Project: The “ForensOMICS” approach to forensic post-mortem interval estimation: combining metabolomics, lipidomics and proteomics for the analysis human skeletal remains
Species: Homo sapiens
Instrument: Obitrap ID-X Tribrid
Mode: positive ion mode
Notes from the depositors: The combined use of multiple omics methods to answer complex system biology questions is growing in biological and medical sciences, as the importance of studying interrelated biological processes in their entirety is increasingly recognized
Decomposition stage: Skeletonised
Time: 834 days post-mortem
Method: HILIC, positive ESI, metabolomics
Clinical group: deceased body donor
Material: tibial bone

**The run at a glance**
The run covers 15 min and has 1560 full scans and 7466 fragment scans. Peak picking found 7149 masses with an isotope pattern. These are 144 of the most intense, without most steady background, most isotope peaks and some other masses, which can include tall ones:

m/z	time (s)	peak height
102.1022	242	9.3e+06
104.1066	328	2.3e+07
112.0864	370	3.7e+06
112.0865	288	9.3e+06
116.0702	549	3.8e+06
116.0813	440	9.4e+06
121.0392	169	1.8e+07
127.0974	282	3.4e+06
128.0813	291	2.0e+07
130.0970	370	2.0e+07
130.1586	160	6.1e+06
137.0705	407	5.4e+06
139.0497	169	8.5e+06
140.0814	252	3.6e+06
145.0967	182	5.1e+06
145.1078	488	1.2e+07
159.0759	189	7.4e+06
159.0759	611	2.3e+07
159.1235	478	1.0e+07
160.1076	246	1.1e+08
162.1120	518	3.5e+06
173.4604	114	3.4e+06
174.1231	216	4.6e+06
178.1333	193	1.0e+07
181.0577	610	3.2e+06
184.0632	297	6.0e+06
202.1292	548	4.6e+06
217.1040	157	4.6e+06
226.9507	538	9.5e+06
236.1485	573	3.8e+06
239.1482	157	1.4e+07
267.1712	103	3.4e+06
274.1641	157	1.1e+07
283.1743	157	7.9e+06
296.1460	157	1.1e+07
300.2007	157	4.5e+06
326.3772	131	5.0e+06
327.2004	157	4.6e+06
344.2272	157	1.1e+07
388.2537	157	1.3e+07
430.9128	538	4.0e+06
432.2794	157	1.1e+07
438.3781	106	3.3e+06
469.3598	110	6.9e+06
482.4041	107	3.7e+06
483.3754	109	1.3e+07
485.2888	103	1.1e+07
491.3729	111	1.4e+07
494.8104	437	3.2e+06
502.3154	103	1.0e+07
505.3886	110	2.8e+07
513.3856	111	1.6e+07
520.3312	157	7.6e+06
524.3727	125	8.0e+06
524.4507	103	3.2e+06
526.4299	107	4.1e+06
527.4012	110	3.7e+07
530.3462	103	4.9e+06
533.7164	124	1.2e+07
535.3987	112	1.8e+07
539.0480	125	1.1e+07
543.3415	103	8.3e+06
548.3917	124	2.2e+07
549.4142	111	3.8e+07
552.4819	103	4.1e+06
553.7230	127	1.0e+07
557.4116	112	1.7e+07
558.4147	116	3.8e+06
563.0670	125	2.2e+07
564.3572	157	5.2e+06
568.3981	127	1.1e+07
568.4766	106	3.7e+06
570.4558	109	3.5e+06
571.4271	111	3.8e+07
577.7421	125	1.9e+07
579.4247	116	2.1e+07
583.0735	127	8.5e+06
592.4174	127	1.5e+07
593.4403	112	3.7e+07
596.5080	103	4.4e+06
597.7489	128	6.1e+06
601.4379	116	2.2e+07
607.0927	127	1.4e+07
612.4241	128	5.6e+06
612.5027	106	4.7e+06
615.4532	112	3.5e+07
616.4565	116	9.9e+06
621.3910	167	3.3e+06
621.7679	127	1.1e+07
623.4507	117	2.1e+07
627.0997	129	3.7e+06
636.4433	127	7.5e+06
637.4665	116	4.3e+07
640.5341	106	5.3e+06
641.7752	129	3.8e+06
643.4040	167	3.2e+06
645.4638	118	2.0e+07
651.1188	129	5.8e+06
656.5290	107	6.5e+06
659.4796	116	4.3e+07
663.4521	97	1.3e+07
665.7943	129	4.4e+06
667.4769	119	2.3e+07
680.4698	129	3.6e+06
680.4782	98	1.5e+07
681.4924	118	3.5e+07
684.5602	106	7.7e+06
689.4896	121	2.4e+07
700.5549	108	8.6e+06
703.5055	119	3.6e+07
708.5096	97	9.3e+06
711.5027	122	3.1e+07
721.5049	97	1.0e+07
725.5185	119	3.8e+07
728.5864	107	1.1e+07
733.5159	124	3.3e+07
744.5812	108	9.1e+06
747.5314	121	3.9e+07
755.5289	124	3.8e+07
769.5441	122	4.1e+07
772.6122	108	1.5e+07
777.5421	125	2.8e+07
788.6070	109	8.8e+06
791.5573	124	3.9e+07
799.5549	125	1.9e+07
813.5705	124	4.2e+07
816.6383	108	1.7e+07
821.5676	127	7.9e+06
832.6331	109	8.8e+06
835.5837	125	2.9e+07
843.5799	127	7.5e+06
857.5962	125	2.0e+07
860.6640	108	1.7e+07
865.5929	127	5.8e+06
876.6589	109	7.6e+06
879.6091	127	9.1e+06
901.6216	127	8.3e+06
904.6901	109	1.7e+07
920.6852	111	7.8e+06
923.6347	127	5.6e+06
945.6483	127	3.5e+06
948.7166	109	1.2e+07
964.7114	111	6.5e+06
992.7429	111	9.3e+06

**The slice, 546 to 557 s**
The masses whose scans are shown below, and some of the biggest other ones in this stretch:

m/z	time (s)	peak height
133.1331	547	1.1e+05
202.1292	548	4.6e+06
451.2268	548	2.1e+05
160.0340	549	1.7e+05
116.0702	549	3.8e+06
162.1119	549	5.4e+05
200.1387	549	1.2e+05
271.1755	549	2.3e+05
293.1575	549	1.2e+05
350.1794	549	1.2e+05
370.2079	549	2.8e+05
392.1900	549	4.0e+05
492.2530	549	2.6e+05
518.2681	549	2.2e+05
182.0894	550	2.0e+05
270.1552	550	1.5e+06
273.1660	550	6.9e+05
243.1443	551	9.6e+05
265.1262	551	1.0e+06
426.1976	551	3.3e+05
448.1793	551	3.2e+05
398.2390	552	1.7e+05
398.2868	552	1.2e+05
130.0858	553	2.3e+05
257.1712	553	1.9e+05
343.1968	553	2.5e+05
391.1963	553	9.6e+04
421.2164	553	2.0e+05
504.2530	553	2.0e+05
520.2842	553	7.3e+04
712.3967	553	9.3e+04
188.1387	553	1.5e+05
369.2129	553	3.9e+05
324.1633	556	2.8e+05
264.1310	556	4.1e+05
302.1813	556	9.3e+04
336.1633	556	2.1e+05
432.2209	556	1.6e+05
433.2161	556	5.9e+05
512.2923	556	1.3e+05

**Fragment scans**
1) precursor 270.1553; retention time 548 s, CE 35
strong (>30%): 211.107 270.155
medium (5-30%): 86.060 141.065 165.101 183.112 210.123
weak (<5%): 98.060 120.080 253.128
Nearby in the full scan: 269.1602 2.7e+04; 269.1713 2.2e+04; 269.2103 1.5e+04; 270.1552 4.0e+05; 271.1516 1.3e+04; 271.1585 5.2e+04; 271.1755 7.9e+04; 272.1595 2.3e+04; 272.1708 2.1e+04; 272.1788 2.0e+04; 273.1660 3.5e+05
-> Ion C11H20N5O3+, likely [M+H]+ of C11H19N5O3; structure open.
Peaks: m/z 270.155 precursor; m/z 253.128 C11H17N4O3+ loss of NH3; m/z 211.107 C10H15N2O3+ loss of CH5N3; m/z 210.123 C10H16N3O2+ loss of CH4N2O; m/z 183.112 C9H15N2O2+ loss of C2H5N3O; m/z 165.101 C9H13N2O+; m/z 141.065 C6H9N2O2+; m/z 120.080 C8H10N+; m/z 98.060 C5H8NO+; m/z 86.060 C4H8NO+
Possible structures for C11H19N5O3 [M+H]+ (probability): N=C(N)NCCCC1NC(=O)C2CC(O)CN2C1=O (in silico), p=0.20; other, p=0.80

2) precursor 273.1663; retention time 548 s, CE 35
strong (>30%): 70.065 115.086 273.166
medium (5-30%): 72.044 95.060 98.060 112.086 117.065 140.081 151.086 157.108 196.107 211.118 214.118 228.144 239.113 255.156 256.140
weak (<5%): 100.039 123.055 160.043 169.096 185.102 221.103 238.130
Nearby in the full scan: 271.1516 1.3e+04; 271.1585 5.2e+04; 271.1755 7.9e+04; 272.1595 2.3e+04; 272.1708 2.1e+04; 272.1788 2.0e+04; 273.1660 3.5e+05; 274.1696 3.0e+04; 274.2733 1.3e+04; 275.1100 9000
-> Ion C10H21N6O3+, likely [M+H]+ of C10H20N6O3; structure open. Class: Carboxylic acids and derivatives.
Peaks: m/z 273.166 precursor; m/z 256.140 C10H18N5O3+ loss of NH3; m/z 255.156 C10H19N6O2+ loss of H2O; m/z 228.144 C9H18N5O2+ loss of CH3NO; m/z 214.118 C9H16N3O3+ loss of CH5N3; m/z 211.118 C9H15N4O2+ loss of CH6N2O; m/z 196.107 C9H14N3O2+ loss of CH7N3O; m/z 185.102 C7H13N4O2+ loss of C3H8N2O; m/z 169.096 C8H13N2O2+; m/z 157.108 C6H13N4O+; m/z 151.086 C8H11N2O+; m/z 140.081 C6H10N3O+; m/z 123.055 C6H7N2O+; m/z 117.065 C4H9N2O2+; m/z 115.086 C5H11N2O+; m/z 112.086 C5H10N3+; m/z 100.039 C4H6NO2+; m/z 98.060 C5H8NO+; m/z 95.060 C5H7N2+; m/z 72.044 C3H6NO+; m/z 70.065 C4H8N+

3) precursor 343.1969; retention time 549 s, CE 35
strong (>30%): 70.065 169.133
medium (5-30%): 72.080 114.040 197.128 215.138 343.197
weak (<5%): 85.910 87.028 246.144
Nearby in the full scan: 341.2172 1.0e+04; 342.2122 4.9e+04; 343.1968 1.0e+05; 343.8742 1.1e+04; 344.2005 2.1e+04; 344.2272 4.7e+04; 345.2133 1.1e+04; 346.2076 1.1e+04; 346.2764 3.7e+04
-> Ion C15H27N4O5+, likely [M+H]+ of C15H26N4O5; structure open.
Peaks: m/z 343.197 precursor; m/z 246.144 C10H20N3O4+ loss of C5H7NO; m/z 215.138 C10H19N2O3+; m/z 197.128 C10H17N2O2+; m/z 169.133 C9H17N2O+; m/z 72.080 C4H10N+; m/z 70.065 C4H8N+
Possible structures for C15H26N4O5 [M+H]+ (probability): CC(NC(=O)CNC(=O)C(NC(=O)C1CCCN1)C(C)C)C(=O)O (in silico), p=0.19; other, p=0.81

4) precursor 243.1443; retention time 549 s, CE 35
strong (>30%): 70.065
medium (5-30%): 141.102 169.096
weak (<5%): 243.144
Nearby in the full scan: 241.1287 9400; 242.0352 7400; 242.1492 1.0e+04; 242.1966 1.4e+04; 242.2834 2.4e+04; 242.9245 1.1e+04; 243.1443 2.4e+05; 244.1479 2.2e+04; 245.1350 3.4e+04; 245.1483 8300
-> Ion C10H19N4O3+, likely [M+H]+ of C10H18N4O3; structure open.
Peaks: m/z 243.144 precursor; m/z 169.096 C8H13N2O2+ loss of C2H6N2O; m/z 141.102 C7H13N2O+; m/z 70.065 C4H8N+
Possible structures for C10H18N4O3 [M+H]+ (probability): CC(NC(=O)C1CCCN1)C(=O)NCC(N)=O (in silico), p=0.23; other, p=0.77

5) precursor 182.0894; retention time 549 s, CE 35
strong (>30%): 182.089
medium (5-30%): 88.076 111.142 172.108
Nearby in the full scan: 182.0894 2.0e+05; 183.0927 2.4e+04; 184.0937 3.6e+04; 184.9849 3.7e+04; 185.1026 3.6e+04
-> Composition C6H13N3NaO2+; not identified further. Another ion of the same compound would help confirm this.

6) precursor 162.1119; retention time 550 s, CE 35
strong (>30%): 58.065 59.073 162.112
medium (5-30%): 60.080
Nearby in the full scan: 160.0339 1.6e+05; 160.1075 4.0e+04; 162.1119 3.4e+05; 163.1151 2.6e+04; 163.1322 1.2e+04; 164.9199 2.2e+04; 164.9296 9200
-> Composition C7H16NO3+; not identified further.
Peaks: m/z 162.112 precursor; m/z 60.080 C3H10N+; m/z 58.065 C3H8N+

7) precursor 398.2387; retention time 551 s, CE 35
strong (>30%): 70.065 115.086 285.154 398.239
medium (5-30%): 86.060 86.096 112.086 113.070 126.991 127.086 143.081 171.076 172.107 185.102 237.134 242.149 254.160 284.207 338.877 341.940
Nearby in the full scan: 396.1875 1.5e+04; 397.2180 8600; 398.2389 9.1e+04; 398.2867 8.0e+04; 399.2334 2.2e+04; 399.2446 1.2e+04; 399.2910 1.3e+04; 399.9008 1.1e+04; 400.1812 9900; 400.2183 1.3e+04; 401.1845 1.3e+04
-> Ion C18H32N5O5+, likely [M+H]+ of C18H31N5O5; structure open. A better scan would help confirm this.
Peaks: m/z 398.239 precursor; m/z 285.154 C12H21N4O4+; m/z 284.207 C13H26N5O2+; m/z 254.160 C11H20N5O2+; m/z 242.149 C11H20N3O3+; m/z 237.134 C11H17N4O2+; m/z 185.102 C7H13N4O2+; m/z 172.107 C7H14N3O2+; m/z 171.076 C7H11N2O3+; m/z 143.081 C6H11N2O2+; m/z 127.086 C6H11N2O+; m/z 115.086 C5H11N2O+; m/z 113.070 C5H9N2O+; m/z 112.086 C5H10N3+; m/z 86.096 C5H12N+; m/z 86.060 C4H8NO+; m/z 70.065 C4H8N+

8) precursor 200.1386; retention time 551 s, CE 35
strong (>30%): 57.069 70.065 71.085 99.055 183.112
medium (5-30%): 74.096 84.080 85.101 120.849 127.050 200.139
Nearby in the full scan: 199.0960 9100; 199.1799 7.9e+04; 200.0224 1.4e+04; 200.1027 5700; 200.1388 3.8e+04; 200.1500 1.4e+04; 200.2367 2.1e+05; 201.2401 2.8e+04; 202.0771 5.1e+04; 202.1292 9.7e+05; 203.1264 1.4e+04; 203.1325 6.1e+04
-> Best ion formula, uncertain: C9H18N3O2+. The spectrum may be mixed.
Peaks: m/z 200.139 precursor; m/z 183.112 C9H15N2O2+ loss of NH3; m/z 127.050 C5H7N2O2+ loss of C4H11N; m/z 99.055 C4H7N2O+; m/z 85.101 C6H13+; m/z 84.080 C5H10N+; m/z 74.096 C4H12N+; m/z 71.085 C5H11+; m/z 70.065 C4H8N+; m/z 57.069 C4H9+

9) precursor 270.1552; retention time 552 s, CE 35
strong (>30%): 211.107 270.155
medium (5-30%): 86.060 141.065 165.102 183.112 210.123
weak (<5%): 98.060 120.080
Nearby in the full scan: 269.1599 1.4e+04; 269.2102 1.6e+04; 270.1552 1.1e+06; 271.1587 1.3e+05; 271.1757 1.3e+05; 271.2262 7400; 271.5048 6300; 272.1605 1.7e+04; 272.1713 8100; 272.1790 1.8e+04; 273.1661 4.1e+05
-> Ion C11H20N5O3+, likely [M+H]+ of C11H19N5O3; structure open.
Peaks: m/z 270.155 precursor; m/z 211.107 C10H15N2O3+ loss of CH5N3; m/z 210.123 C10H16N3O2+ loss of CH4N2O; m/z 183.112 C9H15N2O2+ loss of C2H5N3O; m/z 165.102 C9H13N2O+; m/z 141.065 C6H9N2O2+; m/z 120.080 C8H10N+; m/z 98.060 C5H8NO+; m/z 86.060 C4H8NO+
Possible structures for C11H19N5O3 [M+H]+ (probability): N=C(N)NCCCC1NC(=O)C2CC(O)CN2C1=O (in silico), p=0.15; NC(N)=NCCCC1NC2CCC(C(=O)O)N2C1=O (in silico), p=0.03; other, p=0.82

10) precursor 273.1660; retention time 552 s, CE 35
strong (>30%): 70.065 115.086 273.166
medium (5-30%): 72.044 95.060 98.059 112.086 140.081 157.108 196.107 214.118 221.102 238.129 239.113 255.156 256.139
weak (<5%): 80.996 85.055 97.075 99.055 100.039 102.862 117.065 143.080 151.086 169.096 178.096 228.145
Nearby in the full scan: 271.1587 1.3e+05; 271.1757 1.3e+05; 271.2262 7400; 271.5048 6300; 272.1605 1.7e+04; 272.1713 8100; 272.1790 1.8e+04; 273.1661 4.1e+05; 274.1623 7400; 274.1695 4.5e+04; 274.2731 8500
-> Ion C10H21N6O3+, likely [M+H]+ of C10H20N6O3; structure open. Class: Carboxylic acids and derivatives.
Peaks: m/z 273.166 precursor; m/z 256.139 C10H18N5O3+ loss of NH3; m/z 255.156 C10H19N6O2+ loss of H2O; m/z 238.129 C10H16N5O2+ loss of H2O + NH3; m/z 228.145 C9H18N5O2+ loss of CH3NO; m/z 214.118 C9H16N3O3+ loss of CH5N3; m/z 196.107 C9H14N3O2+ loss of CH7N3O; m/z 178.096 C9H12N3O+; m/z 169.096 C8H13N2O2+; m/z 157.108 C6H13N4O+; m/z 151.086 C8H11N2O+; m/z 143.080 C6H11N2O2+; m/z 140.081 C6H10N3O+; m/z 117.065 C4H9N2O2+; m/z 115.086 C5H11N2O+; m/z 112.086 C5H10N3+; m/z 100.039 C4H6NO2+; m/z 99.055 C4H7N2O+; m/z 98.059 C5H8NO+; m/z 97.075 C5H9N2+; m/z 95.060 C5H7N2+; m/z 80.996 C4HO2+; m/z 72.044 C3H6NO+; m/z 70.065 C4H8N+

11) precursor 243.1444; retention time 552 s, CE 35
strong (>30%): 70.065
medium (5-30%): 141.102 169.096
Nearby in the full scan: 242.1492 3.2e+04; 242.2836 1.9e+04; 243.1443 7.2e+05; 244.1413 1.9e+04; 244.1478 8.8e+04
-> Ion C10H19N4O3+, likely [M+H]+ of C10H18N4O3; structure open. Class: Carboxylic acids and derivatives.
Peaks: m/z 169.096 C8H13N2O2+ loss of C2H6N2O; m/z 141.102 C7H13N2O+; m/z 70.065 C4H8N+
Possible structures for C10H18N4O3 [M+H]+ (probability): CC(NC(=O)C1CCCN1)C(=O)NCC(N)=O (in silico), p=0.23; other, p=0.77

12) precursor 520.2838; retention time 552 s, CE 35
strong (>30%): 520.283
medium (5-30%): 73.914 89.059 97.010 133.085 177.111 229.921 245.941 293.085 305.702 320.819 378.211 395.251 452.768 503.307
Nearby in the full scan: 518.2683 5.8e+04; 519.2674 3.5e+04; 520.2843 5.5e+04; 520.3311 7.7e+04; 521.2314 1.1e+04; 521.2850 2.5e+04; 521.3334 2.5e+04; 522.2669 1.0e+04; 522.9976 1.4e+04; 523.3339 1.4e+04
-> Formula: undetermined. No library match. The spectrum may be mixed.

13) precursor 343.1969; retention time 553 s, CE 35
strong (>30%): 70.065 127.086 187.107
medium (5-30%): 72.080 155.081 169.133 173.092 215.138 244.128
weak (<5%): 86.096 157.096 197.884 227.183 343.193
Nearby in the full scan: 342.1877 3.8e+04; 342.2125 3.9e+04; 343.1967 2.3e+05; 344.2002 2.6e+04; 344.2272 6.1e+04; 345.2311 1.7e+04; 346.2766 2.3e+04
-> Ion C15H27N4O5+, likely [M+H]+ of C15H26N4O5; structure open.
Peaks: m/z 343.193 precursor; m/z 244.128 C10H18N3O4+ loss of C5H9NO; m/z 215.138 C10H19N2O3+; m/z 187.107 C8H15N2O3+; m/z 173.092 C7H13N2O3+; m/z 169.133 C9H17N2O+; m/z 157.096 C7H13N2O2+; m/z 155.081 C7H11N2O2+; m/z 127.086 C6H11N2O+; m/z 86.096 C5H12N+; m/z 72.080 C4H10N+; m/z 70.065 C4H8N+
Possible structures for C15H26N4O5 [M+H]+ (probability): CC(NC(=O)C1CCCN1C(=O)CNC(=O)C(N)C(C)C)C(=O)O (in silico), p=0.23; other, p=0.77

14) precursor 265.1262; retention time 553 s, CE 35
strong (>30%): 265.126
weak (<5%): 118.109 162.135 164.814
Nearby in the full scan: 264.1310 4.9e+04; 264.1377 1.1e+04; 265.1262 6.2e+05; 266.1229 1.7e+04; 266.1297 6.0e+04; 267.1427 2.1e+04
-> Appears at about the same time as scan 4, and together they fit one molecule, C10H18N4O3, as [M+H]+ there and [M+Na]+ here. The ion is then C10H18N4NaO3+.

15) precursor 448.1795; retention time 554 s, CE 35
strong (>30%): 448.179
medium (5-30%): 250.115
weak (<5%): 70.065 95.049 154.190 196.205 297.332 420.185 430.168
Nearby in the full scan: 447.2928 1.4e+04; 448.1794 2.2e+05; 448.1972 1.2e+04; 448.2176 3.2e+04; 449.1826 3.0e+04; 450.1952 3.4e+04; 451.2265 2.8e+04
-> Losses from the precursor: H2O to 430.168. Formula: undetermined. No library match.

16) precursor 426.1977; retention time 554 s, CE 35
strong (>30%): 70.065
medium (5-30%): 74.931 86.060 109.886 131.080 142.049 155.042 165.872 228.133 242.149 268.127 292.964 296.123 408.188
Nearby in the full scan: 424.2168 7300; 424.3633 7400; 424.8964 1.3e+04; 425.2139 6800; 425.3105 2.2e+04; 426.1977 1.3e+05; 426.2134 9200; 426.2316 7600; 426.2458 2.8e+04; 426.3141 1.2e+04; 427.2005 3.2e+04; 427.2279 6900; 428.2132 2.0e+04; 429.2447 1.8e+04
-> Formula: undetermined. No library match.

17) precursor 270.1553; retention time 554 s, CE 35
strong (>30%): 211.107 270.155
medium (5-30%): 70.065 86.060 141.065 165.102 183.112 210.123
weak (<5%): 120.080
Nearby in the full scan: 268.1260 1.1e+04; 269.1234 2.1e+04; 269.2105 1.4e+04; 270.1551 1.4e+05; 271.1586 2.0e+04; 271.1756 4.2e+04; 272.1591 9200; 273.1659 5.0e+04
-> Ion C11H20N5O3+, likely [M+H]+ of C11H19N5O3; structure open.
Peaks: m/z 270.155 precursor; m/z 211.107 C10H15N2O3+ loss of CH5N3; m/z 210.123 C10H16N3O2+ loss of CH4N2O; m/z 183.112 C9H15N2O2+ loss of C2H5N3O; m/z 165.102 C9H13N2O+; m/z 141.065 C6H9N2O2+; m/z 120.080 C8H10N+; m/z 86.060 C4H8NO+; m/z 70.065 C4H8N+
Possible structures for C11H19N5O3 [M+H]+ (probability): N=C(N)NCCCC1NC(=O)C2CC(O)CN2C1=O (in silico), p=0.20; other, p=0.80

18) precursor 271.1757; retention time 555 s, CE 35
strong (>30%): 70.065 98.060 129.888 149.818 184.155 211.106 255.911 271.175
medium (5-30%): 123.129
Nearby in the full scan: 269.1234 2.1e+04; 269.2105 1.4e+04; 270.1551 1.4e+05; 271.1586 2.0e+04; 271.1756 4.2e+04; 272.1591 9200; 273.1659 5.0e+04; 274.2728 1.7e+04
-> Ion C12H23N4O3+, likely [M+H]+ of C12H22N4O3; structure open. A better scan would help confirm this.
Peaks: m/z 271.175 precursor; m/z 211.106 C10H15N2O3+ loss of C2H8N2; m/z 98.060 C5H8NO+; m/z 70.065 C4H8N+
Possible structures for C12H22N4O3 [M+H]+ (probability): NCCCCC(NC(=O)C1CCCN1C=O)C(N)=O (in silico), p=0.14; other, p=0.86

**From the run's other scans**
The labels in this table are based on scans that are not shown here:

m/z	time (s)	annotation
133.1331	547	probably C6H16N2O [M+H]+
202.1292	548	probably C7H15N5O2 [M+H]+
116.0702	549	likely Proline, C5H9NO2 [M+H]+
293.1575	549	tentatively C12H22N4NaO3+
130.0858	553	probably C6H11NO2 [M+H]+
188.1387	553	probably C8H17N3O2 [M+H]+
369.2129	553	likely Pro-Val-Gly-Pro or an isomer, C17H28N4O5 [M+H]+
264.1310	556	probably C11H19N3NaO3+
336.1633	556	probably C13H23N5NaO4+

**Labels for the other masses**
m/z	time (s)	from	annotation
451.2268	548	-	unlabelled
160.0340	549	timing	probably [M+2Na-H]+ of the molecule that gives 116.0702 (likely Proline)
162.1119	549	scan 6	C7H16NO3+
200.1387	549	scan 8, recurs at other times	tentatively C9H18N3O2+ (the spectrum may be mixed) (perhaps background, or a peak's tail)
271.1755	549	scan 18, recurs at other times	probably C12H22N4O3 [M+H]+ (perhaps background, or a peak's tail)
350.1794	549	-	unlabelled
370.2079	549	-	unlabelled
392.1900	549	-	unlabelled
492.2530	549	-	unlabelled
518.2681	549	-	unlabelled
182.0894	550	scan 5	probably C6H13N3NaO2+
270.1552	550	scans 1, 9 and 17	probably C11H19N5O3 [M+H]+
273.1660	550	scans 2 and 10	probably C10H20N6O3 [M+H]+
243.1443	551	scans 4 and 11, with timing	probably [M+H]+ of the molecule that gives 265.1262 (C10H18N4O3)
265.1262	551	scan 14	probably C10H18N4O3 [M+Na]+
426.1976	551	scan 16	unlabelled
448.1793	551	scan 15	unlabelled
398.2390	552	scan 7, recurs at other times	probably C18H31N5O5 [M+H]+ (perhaps background, or a peak's tail)
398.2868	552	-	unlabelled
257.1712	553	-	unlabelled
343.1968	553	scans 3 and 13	probably C15H26N4O5 [M+H]+
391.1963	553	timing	probably [M+Na]+ of the molecule that gives 369.2129 (likely Pro-Val-Gly-Pro or an isomer)
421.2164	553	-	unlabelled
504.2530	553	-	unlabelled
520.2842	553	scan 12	unlabelled
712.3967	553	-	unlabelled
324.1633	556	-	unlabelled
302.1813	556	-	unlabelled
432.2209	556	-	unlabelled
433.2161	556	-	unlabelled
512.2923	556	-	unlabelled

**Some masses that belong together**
- At 549 s, 2 masses probably come from one molecule, likely Proline (C5H9NO2): 116.0702 [M+H]+ and 160.0340 [M+2Na-H]+.
- At 551 s, 2 masses probably come from one molecule, C10H18N4O3: 265.1262 [M+Na]+ and 243.1443 [M+H]+.
- At 553 s, 2 masses probably come from one molecule, likely Pro-Val-Gly-Pro or an isomer (C17H28N4O5): 369.2129 [M+H]+ and 391.1963 [M+Na]+.